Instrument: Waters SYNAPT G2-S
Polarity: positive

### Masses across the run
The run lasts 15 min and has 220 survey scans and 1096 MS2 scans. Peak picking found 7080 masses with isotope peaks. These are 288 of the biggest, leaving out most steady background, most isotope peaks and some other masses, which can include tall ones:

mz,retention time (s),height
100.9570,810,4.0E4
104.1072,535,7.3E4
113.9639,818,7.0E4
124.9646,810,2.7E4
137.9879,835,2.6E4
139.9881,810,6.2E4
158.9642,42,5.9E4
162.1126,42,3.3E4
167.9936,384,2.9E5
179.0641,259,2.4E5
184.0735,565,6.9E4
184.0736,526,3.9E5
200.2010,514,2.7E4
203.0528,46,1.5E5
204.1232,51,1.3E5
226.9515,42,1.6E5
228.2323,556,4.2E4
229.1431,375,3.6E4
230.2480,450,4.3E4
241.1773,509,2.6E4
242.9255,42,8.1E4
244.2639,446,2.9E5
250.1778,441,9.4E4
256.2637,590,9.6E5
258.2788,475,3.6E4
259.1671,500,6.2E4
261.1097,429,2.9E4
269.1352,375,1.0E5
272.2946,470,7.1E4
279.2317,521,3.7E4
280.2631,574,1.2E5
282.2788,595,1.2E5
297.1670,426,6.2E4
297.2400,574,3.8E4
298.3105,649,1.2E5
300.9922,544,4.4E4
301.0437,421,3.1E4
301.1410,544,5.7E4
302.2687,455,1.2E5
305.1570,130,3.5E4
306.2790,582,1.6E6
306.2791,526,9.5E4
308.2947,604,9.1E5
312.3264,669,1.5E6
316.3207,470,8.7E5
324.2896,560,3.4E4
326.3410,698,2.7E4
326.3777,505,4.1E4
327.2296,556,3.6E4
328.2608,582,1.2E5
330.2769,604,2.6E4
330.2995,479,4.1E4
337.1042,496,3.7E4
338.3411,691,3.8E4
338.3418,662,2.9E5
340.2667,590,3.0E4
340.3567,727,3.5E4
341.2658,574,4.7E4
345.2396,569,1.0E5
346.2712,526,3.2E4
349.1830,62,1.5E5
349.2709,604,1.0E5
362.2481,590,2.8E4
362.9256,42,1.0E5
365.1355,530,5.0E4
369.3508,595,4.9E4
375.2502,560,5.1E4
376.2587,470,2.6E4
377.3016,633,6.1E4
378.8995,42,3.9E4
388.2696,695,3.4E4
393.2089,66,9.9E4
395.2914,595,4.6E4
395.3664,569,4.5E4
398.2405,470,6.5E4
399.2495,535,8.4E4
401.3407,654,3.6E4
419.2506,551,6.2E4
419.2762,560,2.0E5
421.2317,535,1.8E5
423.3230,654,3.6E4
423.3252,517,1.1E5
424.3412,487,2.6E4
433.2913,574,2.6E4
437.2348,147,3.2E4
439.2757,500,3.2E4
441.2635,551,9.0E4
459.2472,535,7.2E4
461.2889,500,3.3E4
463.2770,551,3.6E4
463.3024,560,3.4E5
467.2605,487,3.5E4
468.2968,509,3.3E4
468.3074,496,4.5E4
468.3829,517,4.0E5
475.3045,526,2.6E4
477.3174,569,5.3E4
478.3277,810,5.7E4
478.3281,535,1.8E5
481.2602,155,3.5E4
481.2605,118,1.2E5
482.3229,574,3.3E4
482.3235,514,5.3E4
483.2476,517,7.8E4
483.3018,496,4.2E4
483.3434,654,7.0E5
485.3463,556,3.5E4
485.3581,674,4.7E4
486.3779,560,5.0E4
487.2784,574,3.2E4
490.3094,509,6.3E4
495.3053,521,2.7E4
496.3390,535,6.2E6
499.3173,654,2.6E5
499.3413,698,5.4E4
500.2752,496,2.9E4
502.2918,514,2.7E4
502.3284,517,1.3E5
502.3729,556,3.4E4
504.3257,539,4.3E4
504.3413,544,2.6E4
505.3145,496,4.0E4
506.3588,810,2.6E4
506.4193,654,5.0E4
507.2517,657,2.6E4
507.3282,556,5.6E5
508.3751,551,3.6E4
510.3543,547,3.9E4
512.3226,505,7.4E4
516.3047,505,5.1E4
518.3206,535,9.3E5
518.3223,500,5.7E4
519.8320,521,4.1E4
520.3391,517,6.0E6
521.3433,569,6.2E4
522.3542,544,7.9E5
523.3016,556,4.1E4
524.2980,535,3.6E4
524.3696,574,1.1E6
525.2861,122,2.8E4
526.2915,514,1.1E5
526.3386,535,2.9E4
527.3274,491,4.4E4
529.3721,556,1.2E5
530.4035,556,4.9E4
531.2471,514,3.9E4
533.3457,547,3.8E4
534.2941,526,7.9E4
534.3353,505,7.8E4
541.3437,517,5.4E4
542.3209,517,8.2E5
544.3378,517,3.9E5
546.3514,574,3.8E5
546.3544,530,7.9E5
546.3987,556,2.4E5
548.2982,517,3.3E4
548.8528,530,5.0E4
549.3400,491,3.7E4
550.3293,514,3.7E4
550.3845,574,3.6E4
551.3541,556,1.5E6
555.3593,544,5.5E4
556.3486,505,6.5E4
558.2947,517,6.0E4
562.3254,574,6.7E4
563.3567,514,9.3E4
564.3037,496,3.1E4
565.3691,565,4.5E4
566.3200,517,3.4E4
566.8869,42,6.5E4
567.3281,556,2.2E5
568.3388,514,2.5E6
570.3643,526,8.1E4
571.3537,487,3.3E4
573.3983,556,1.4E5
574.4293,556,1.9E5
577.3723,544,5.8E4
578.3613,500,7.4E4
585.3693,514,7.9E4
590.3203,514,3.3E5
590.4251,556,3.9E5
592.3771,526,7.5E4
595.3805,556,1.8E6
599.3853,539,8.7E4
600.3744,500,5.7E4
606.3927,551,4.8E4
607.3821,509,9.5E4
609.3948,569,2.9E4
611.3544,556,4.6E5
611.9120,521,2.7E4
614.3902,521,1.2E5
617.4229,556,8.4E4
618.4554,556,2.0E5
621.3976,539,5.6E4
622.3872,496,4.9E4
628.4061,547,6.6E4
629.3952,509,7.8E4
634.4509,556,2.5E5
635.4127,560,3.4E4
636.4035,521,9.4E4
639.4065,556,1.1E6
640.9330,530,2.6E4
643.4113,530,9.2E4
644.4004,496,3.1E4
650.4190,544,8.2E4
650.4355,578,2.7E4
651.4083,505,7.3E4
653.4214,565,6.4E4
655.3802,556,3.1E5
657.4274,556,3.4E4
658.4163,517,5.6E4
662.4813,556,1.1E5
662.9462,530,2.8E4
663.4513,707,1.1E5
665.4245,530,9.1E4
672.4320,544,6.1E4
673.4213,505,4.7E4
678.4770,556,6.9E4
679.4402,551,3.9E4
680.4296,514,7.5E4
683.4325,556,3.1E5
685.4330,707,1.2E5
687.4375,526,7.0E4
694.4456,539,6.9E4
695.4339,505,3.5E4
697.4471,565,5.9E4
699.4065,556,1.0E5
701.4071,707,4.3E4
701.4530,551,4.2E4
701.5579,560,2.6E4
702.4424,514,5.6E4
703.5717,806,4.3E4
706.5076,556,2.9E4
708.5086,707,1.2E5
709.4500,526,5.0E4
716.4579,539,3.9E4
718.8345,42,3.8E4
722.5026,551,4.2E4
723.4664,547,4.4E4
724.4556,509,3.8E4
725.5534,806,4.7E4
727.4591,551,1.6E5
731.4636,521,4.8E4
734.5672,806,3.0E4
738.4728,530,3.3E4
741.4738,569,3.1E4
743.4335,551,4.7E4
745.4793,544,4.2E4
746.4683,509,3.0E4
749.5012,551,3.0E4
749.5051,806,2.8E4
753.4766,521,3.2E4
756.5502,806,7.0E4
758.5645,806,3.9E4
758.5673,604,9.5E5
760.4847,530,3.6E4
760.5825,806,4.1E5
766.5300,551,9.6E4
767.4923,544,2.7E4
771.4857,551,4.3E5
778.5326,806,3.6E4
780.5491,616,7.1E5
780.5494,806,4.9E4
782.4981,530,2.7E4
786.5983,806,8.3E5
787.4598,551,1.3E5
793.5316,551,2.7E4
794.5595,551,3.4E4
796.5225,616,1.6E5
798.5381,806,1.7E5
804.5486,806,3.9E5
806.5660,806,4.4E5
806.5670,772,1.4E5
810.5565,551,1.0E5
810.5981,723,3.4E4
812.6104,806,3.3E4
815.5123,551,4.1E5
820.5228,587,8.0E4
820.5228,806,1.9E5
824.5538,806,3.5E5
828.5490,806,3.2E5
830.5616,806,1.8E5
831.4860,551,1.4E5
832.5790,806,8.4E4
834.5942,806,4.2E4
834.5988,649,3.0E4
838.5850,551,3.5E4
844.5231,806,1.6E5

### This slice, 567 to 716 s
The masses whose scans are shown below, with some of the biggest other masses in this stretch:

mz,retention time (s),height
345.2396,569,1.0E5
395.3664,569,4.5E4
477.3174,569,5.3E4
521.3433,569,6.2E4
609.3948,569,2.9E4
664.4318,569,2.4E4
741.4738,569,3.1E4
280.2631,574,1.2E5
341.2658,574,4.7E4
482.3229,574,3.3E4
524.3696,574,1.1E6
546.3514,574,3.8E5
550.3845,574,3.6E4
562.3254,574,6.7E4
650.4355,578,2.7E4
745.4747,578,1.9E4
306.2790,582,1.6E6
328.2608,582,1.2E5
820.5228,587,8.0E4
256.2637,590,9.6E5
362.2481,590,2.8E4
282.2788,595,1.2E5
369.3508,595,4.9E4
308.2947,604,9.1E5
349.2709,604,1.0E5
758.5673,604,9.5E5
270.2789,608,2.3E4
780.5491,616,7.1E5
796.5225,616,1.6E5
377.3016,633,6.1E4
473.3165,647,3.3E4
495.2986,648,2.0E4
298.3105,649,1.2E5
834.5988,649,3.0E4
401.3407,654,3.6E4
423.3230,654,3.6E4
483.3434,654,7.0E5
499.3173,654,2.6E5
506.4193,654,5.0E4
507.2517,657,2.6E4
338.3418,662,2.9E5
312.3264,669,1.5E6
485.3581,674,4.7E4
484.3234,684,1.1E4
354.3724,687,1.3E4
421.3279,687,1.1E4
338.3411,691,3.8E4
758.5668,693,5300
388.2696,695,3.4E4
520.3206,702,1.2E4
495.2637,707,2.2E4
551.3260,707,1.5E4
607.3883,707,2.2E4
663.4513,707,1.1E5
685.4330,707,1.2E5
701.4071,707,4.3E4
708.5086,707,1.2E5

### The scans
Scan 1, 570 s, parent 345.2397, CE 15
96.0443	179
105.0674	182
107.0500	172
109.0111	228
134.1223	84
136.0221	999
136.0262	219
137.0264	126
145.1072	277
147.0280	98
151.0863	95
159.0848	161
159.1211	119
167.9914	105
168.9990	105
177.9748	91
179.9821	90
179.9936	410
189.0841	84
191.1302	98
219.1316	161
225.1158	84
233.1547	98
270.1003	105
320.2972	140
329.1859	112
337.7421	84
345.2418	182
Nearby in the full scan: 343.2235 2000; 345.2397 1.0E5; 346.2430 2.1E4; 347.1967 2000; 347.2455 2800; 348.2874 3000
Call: Unassigned.

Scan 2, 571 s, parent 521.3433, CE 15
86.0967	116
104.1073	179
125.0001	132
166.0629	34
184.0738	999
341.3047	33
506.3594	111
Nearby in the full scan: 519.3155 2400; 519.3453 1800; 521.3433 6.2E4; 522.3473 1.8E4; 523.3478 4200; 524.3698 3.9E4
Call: Unassigned.

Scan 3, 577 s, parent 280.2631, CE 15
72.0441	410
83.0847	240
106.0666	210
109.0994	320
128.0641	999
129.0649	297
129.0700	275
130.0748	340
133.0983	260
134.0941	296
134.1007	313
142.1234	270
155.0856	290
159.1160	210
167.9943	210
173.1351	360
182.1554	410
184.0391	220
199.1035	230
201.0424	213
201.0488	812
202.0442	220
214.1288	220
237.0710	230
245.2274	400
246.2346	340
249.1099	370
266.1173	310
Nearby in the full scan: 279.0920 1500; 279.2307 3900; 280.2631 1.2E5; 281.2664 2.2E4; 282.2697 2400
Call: Mass differences fit H2O + NH3 to 245.2274.

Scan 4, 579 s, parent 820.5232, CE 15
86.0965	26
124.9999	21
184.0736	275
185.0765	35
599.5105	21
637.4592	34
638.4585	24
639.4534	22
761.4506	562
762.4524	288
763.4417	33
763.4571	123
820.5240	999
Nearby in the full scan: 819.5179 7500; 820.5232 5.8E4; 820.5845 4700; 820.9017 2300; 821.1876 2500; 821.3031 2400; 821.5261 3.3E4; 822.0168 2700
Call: Tentative composition C42H81KNNaO8P+. Another ion of the same compound would help confirm this.
Peak assignments: 86.0965 = C5H12N+; 761.4506 = C39H72KNaO8P+; 820.5240 = precursor

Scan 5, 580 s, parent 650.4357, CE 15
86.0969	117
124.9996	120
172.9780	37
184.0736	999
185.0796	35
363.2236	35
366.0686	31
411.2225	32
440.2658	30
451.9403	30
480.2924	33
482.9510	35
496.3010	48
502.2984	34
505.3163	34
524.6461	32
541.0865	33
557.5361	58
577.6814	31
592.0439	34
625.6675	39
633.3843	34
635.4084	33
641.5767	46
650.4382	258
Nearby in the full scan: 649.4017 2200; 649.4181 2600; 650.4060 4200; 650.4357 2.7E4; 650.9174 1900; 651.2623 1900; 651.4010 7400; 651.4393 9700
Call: Likely formula C33H64NO9P ([M+H]+, ion C33H65NO9P+). The spectrum may be mixed.
Peak assignments: 86.0969 = C5H12N+; 124.9996 = C2H6O4P+; 184.0736 = C5H15NO4P+; 496.3010 = C23H47NO8P+; 650.4382 = precursor

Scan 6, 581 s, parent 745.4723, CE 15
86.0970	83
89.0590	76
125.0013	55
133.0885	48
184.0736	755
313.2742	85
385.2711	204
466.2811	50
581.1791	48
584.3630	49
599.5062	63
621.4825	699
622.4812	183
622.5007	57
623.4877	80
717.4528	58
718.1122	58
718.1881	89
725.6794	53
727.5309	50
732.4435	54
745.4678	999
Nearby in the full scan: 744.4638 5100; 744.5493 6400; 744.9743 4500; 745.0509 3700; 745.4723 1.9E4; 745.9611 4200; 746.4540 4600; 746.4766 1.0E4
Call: Unknown. The spectrum may be mixed.

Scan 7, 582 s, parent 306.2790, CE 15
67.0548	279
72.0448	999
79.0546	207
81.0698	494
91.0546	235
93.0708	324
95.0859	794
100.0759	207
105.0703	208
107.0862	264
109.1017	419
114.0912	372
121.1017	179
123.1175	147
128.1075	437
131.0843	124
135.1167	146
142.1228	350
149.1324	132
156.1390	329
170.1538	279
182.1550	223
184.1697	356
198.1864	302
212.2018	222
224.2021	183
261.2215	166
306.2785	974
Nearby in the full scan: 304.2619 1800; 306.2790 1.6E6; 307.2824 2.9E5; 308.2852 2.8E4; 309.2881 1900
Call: A weak lead: FA 18:3 amide of dimethylamine, C20H35NO, [M+H]+.
Peak assignments: 67.0548 = C5H7+; 72.0448 = C3H6NO+; 79.0546 = C6H7+; 81.0698 = C6H9+; 91.0546 = C7H7+; 93.0708 = C7H9+; 95.0859 = C7H11+; 100.0759 = C5H10NO+; 105.0703 = C8H9+; 107.0862 = C8H11+; 109.1017 = C8H13+; 114.0912 = C6H12NO+; 121.1017 = C9H13+; 123.1175 = C9H15+; 128.1075 = C7H14NO+; 135.1167 = C10H15+; 142.1228 = C8H16NO+; 149.1324 = C11H17+; 156.1390 = C9H18NO+; 170.1538 = C10H20NO+; 182.1550 = C11H20NO+; 184.1697 = C11H22NO+; 198.1864 = C12H24NO+; 212.2018 = C13H26NO+; 224.2021 = C14H26NO+; 261.2215 = C18H29O+; 306.2785 = precursor

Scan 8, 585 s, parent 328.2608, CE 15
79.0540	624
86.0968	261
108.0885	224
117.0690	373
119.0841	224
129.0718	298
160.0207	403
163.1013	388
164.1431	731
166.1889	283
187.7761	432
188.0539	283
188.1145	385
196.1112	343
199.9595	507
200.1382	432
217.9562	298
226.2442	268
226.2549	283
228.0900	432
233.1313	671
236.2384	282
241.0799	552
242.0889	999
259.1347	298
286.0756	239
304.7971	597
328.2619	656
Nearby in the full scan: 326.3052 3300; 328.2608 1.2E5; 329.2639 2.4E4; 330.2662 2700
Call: Appears at about the same time as scan 7, and the two masses fit one molecule, C20H35NO, as [M+H]+ there and [M+Na]+ here. The ion is then C20H35NNaO+.

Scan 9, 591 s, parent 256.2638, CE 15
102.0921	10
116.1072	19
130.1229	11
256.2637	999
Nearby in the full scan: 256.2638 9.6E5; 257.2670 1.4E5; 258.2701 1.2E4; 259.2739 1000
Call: Ion formula C16H34NO+; adduct and structure open. Likely class: Fatty Acyls.
Possible structures for C16H33NO [M+H]+ (probability): N-(9-methyldecyl)pentanamide, CCCCC(=O)NCCCCCCCCC(C)C, p=0.35; N-undecylpentanamide, CCCCCCCCCCCNC(=O)CCCC, p=0.12; N,N-dimethyltetradecanamide, CCCCCCCCCCCCCC(=O)N(C)C, p=0.10; amylamine-C11:0, CCCCCCCCCCC(=O)NCCCCC, p=0.05; none of these, p=0.38
Peak assignments: 102.0921 = C5H12NO+; 116.1072 = C6H14NO+; 130.1229 = C7H16NO+; 256.2637 = precursor

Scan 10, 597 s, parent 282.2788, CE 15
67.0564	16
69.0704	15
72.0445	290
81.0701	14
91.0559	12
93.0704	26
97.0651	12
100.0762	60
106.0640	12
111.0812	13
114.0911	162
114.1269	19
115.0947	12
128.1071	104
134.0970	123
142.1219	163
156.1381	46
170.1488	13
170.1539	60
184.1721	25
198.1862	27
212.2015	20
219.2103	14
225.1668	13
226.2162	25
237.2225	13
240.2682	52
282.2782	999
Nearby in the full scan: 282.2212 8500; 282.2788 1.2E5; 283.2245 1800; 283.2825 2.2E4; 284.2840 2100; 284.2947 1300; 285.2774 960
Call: Tentative composition C18H36NO+. A better scan would help confirm this.
Peak assignments: 69.0704 = C5H9+; 72.0445 = C3H6NO+; 81.0701 = C6H9+; 93.0704 = C7H9+; 97.0651 = C6H9O+; 100.0762 = C5H10NO+; 111.0812 = C7H11O+; 114.0911 = C6H12NO+; 114.1269 = C7H16N+; 128.1071 = C7H14NO+; 142.1219 = C8H16NO+; 156.1381 = C9H18NO+; 170.1539 = C10H20NO+; 198.1862 = C12H24NO+; 212.2015 = C13H26NO+; 219.2103 = C16H27+; 226.2162 = C14H28NO+; 237.2225 = C16H29O+; 240.2682 = C16H34N+; 282.2782 = precursor

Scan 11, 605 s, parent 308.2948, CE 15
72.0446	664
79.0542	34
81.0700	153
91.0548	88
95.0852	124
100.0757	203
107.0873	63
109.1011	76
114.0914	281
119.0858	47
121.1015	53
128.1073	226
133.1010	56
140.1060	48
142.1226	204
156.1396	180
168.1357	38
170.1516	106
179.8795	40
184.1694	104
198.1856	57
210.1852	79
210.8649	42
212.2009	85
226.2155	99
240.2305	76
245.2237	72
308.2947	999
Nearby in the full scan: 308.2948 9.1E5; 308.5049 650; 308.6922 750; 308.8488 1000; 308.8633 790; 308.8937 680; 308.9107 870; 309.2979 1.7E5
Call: Ion formula C20H38NO+; adduct and structure open.
Peak assignments: 72.0446 = C3H6NO+; 79.0542 = C6H7+; 81.0700 = C6H9+; 91.0548 = C7H7+; 95.0852 = C7H11+; 100.0757 = C5H10NO+; 109.1011 = C8H13+; 114.0914 = C6H12NO+; 119.0858 = C9H11+; 121.1015 = C9H13+; 128.1073 = C7H14NO+; 133.1010 = C10H13+; 142.1226 = C8H16NO+; 156.1396 = C9H18NO+; 184.1694 = C11H22NO+; 198.1856 = C12H24NO+; 210.1852 = C13H24NO+; 212.2009 = C13H26NO+; 226.2155 = C14H28NO+; 308.2947 = precursor

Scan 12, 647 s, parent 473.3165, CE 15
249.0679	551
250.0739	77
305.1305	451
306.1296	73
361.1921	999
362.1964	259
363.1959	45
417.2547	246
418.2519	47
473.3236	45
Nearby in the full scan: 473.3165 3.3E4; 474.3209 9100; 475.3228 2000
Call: Likely formula C29H45O3P ([M+H]+, ion C29H46O3P+). Likely class: Benzene and substituted derivatives.
Possible structures for C29H45O3P [M+H]+ (probability): CC(C)(C)c1ccc(OP(C)(=O)Oc2ccc(C(C)(C)C)cc2C(C)(C)C)c(C(C)(C)C)c1, p=0.25; bis(2,4-ditert-butylphenyl) methyl phosphite, COP(Oc1ccc(C(C)(C)C)cc1C(C)(C)C)Oc1ccc(C(C)(C)C)cc1C(C)(C)C, p=0.14; Cc1cc(C(C)(C)C)c(OP(O)Oc2ccc(C(C)(C)C)cc2C(C)(C)C)c(C(C)(C)C)c1, p=0.11; none of these, p=0.50
Peak assignments: 249.0679 = C13H14O3P+; 305.1305 = C17H22O3P+; 361.1921 = C21H30O3P+; 417.2547 = C25H38O3P+; 473.3236 = precursor

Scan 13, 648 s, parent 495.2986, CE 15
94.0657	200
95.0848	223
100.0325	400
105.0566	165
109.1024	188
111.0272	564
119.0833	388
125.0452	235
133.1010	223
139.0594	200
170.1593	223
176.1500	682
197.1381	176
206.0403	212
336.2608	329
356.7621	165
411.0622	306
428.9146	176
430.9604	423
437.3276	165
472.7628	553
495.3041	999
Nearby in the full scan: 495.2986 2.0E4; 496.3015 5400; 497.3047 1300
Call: Ion formula C29H45NaO3P+; adduct and structure open. Another ion of the same compound would help confirm this. Some main peaks are unassigned, so the spectrum may be mixed.

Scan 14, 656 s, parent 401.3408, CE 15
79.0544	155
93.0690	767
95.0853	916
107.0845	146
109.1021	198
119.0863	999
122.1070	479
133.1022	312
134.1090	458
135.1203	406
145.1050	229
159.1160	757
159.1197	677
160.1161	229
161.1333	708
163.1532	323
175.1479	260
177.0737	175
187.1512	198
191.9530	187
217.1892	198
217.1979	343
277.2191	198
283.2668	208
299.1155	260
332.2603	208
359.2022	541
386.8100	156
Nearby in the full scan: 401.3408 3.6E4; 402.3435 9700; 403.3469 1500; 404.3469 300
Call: Tentative composition C27H45O2+.
Possible structures (probability): cholest-5-ene-3beta,7alpha,26-triol, CC(CO)CCCC(C)C1CCC2C3C(O)C=C4CC(O)CCC4(C)C3CCC12C as [M+H-H2O]+, p=0.10; Calcidiol, C=C1CCC(O)CC1=CC=C1CCCC2(C)C1CCC2C(C)CCCC(C)(C)O as [M+H]+, p=0.08; 20,22-dihydroxycholesterol, CC(C)CCC(O)C(C)(O)C1CCC2C3CC=C4CC(O)CCC4(C)C3CCC21C as [M+H-H2O]+, p=0.05; 24S,25-dihydroxycholesterol, CC(CCC(O)C(C)(C)O)C1CCC2C3CC=C4CC(O)CCC4(C)C3CCC12C as [M+H-H2O]+, p=0.04; none of these, p=0.73
Peak assignments: 79.0544 = C6H7+; 93.0690 = C7H9+; 95.0853 = C7H11+; 107.0845 = C8H11+; 109.1021 = C8H13+; 119.0863 = C9H11+; 133.1022 = C10H13+; 134.1090 = C10H14+•; 159.1160 = C12H15+; 161.1333 = C12H17+; 175.1479 = C13H19+

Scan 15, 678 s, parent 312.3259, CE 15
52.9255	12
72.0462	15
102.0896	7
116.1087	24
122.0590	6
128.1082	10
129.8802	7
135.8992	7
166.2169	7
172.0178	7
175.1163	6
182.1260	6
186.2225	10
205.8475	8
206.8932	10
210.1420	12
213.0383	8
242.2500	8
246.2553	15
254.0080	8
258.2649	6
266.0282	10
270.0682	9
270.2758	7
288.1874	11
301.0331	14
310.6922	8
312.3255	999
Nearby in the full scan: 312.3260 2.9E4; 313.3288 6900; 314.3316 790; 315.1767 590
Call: Ion formula C20H42NO+; adduct and structure open. A better scan would help confirm this.

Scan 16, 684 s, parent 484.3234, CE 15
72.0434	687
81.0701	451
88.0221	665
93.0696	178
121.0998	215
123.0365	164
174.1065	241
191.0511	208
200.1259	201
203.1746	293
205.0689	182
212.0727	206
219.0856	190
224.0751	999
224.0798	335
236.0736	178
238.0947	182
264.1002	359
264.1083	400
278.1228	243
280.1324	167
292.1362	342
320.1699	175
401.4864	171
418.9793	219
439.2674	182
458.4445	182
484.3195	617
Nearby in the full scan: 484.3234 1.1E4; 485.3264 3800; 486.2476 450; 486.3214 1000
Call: Mass differences fit C2H7N to 439.2674.

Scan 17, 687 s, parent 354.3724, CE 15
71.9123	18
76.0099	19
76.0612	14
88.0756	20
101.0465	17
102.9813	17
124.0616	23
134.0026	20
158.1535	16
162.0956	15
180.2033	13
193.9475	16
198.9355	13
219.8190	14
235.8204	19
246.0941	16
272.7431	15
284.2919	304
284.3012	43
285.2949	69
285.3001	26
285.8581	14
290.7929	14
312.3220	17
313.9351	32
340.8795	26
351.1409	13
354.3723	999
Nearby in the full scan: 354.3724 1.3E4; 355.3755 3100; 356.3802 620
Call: Tentative composition C23H48NO+.

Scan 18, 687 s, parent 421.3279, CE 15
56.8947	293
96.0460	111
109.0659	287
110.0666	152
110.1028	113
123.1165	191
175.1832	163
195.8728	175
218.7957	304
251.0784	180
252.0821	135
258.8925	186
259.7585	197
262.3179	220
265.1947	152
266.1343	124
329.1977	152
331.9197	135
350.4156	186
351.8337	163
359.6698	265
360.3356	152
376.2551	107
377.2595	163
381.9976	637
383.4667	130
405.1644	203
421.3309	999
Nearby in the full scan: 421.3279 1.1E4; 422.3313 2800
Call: Unassigned.

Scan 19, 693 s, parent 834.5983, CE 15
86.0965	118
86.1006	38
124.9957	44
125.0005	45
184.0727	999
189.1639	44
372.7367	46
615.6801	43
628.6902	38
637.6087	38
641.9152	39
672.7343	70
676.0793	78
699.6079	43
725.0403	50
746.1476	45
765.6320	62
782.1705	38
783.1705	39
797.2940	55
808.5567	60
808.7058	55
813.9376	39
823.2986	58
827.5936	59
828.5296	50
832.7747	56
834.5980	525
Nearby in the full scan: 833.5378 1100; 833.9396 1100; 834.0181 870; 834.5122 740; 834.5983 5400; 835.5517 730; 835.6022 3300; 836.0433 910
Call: Likely the lipid PC 40:6 (C48H84NO8P, [M+H]+). The spectrum may be mixed.
Peak assignments: 86.0965 = C5H12N+; 125.0005 = C2H6O4P+; 184.0727 = C5H15NO4P+; 189.1639 = C14H21+; 834.5980 = precursor

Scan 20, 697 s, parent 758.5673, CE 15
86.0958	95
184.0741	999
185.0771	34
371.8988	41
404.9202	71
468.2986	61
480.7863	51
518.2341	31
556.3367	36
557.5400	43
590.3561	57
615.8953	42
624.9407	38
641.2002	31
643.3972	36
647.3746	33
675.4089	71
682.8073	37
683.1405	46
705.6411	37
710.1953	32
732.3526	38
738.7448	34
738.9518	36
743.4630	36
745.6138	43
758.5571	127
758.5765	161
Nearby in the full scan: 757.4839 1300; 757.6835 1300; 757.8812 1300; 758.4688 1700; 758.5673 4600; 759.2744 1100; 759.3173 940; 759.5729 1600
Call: Likely formula C42H80NO8P ([M+H]+, ion C42H81NO8P+). Likely class: Glycerophospholipids. The spectrum may be mixed.
Peak assignments: 86.0958 = C5H12N+; 184.0741 = C5H15NO4P+; 758.5765 = precursor

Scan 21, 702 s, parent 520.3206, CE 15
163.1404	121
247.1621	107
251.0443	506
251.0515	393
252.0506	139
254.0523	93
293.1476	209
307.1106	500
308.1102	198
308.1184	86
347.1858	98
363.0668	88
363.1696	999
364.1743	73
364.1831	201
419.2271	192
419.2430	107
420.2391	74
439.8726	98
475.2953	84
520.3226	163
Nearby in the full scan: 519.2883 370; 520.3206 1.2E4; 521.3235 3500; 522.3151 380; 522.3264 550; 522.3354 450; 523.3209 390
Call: Tentative composition C31H47NNaO2S+. Another ion of the same compound would help confirm this.

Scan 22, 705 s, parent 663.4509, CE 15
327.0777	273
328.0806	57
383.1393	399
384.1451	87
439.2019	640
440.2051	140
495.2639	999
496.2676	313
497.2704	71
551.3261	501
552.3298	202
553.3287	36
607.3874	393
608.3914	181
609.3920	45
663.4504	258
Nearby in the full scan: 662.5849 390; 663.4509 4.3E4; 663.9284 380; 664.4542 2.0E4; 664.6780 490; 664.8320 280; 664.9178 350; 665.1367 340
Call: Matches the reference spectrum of Tris(2,4-di-tert-butylphenyl)phosphate. Formula C42H63O4P, ion [M+H]+, structure CC(C)(C)c1ccc(OP(=O)(Oc2ccc(C(C)(C)C)cc2C(C)(C)C)Oc2ccc(C(C)(C)C)cc2C(C)(C)C)c(C(C)(C)C)c1. Compound class: Organic acids and derivatives / Organic phosphoric acids and derivatives.
Peak assignments: 327.0777 = C18H16O4P+; 383.1393 = C22H24O4P+; 439.2019 = C26H32O4P+; 495.2639 = C30H40O4P+; 551.3261 = C34H48O4P+; 663.4504 = precursor

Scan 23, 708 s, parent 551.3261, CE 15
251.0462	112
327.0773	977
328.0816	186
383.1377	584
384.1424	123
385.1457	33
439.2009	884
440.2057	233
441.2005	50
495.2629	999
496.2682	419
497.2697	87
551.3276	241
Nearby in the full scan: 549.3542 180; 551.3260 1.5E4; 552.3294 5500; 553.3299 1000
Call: Comes out with scan 22, whose fragments include this mass, so it may be a piece formed before the scan. Going by this scan only: Precursor ion composition C29H40FN8O2+; no structure assigned.
Peak assignments: 327.0773 = C13H8FN8O2+; 383.1377 = C17H16FN8O2+; 439.2009 = C21H24FN8O2+; 495.2629 = C25H32FN8O2+; 551.3276 = precursor

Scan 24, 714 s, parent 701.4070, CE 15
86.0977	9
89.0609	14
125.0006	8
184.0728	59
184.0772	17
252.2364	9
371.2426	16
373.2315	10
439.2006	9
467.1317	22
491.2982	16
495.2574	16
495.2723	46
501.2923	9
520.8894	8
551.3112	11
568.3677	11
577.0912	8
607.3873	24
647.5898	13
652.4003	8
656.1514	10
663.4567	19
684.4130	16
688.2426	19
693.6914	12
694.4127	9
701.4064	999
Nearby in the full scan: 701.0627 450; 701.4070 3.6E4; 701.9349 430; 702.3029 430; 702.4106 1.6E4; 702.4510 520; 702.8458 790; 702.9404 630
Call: Appears at about the same time as scan 22, and the two masses fit one molecule, C42H63O4P, as [M+H]+ there and [M+K]+ here. Without that clue: No confident match or formula.

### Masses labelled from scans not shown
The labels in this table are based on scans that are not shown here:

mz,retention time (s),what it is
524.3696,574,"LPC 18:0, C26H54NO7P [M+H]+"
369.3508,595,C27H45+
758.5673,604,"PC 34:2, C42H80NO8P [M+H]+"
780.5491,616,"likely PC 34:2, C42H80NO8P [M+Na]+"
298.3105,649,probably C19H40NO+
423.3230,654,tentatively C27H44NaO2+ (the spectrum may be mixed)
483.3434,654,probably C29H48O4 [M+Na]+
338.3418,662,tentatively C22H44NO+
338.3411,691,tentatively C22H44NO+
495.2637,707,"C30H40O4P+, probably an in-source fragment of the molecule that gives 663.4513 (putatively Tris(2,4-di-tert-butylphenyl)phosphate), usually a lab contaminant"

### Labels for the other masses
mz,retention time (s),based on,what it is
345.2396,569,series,"probably an ethoxylated polymer, in a series with steps of C2H4O"
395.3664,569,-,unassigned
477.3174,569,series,"probably an ethoxylated polymer, in a series with steps of C2H4O"
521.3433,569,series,"probably an ethoxylated polymer, in a series with steps of C2H4O"
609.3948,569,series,"probably an ethoxylated polymer, in a series with steps of C2H4O"
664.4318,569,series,"probably an ethoxylated polymer, in a series with steps of C2H4O"
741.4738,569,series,"probably an ethoxylated polymer, in a series with steps of C2H4O"
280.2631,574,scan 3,unassigned
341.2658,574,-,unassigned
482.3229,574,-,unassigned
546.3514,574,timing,probably [M+Na]+ of the molecule that gives 524.3696 (LPC 18:0)
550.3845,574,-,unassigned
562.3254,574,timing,probably [M+K]+ of the molecule that gives 524.3696 (LPC 18:0)
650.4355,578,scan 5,probably C33H64NO9P [M+H]+ (the spectrum may be mixed)
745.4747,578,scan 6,unassigned
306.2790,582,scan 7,"tentatively FA 18:3 amide of dimethylamine, C20H35NO [M+H]+"
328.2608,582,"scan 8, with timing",probably [M+Na]+ of the molecule that gives 306.2790 (tentatively FA 18:3 amide of dimethylamine)
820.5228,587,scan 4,tentatively C42H81KNNaO8P+
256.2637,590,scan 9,C16H34NO+
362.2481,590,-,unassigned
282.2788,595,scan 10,tentatively C18H36NO+
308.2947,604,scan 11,C20H38NO+
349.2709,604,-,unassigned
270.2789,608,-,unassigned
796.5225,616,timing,probably [M+K]+ of the molecule that gives 780.5491 (likely PC 34:2)
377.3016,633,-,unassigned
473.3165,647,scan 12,probably C29H45O3P [M+H]+
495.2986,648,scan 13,probably C29H45NaO3P+ (the spectrum may be mixed)
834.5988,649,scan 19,"likely PC 40:6, C48H84NO8P [M+H]+ (the spectrum may be mixed)"
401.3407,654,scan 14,tentatively C27H45O2+
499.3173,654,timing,probably [M+K]+ of the molecule that gives 483.3434 (C29H48O4)
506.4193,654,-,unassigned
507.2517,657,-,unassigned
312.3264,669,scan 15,probably C20H42NO+
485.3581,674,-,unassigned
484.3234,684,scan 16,unassigned
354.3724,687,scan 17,tentatively C23H48NO+
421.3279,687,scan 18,unassigned
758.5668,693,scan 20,probably C42H80NO8P [M+H]+ (the spectrum may be mixed)
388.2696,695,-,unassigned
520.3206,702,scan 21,tentatively C31H47NNaO2S+
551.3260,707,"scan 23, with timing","C29H40FN8O2+, probably an in-source fragment of the molecule that gives 663.4513 (putatively Tris(2,4-di-tert-butylphenyl)phosphate), usually a lab contaminant"
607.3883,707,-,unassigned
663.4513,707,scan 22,"putatively Tris(2,4-di-tert-butylphenyl)phosphate, C42H63O4P [M+H]+, usually a lab contaminant"
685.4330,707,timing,"probably [M+Na]+ of the molecule that gives 663.4513 (putatively Tris(2,4-di-tert-butylphenyl)phosphate), usually a lab contaminant"
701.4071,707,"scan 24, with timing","probably [M+K]+ of the molecule that gives 663.4513 (putatively Tris(2,4-di-tert-butylphenyl)phosphate), usually a lab contaminant"
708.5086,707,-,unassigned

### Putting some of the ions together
- At 574 s, 3 masses probably come from one molecule, LPC 18:0 (C26H54NO7P): 524.3696 [M+H]+, 546.3514 [M+Na]+ and 562.3254 [M+K]+.
- At 582 s, 2 masses probably come from one molecule, tentatively FA 18:3 amide of dimethylamine (C20H35NO): 306.2790 [M+H]+ and 328.2608 [M+Na]+.
- At 616 s, 2 masses probably come from one molecule, likely PC 34:2 (C42H80NO8P): 780.5491 [M+Na]+ and 796.5225 [M+K]+.
- At 654 s, 2 masses probably come from one molecule, C29H48O4: 483.3434 [M+Na]+ and 499.3173 [M+K]+.
- At 707 s, 5 masses probably come from one molecule, putatively Tris(2,4-di-tert-butylphenyl)phosphate (C42H63O4P), usually a lab contaminant: 663.4513 [M+H]+, 685.4330 [M+Na]+, 701.4071 [M+K]+, 495.2637 fragment and 551.3260 fragment.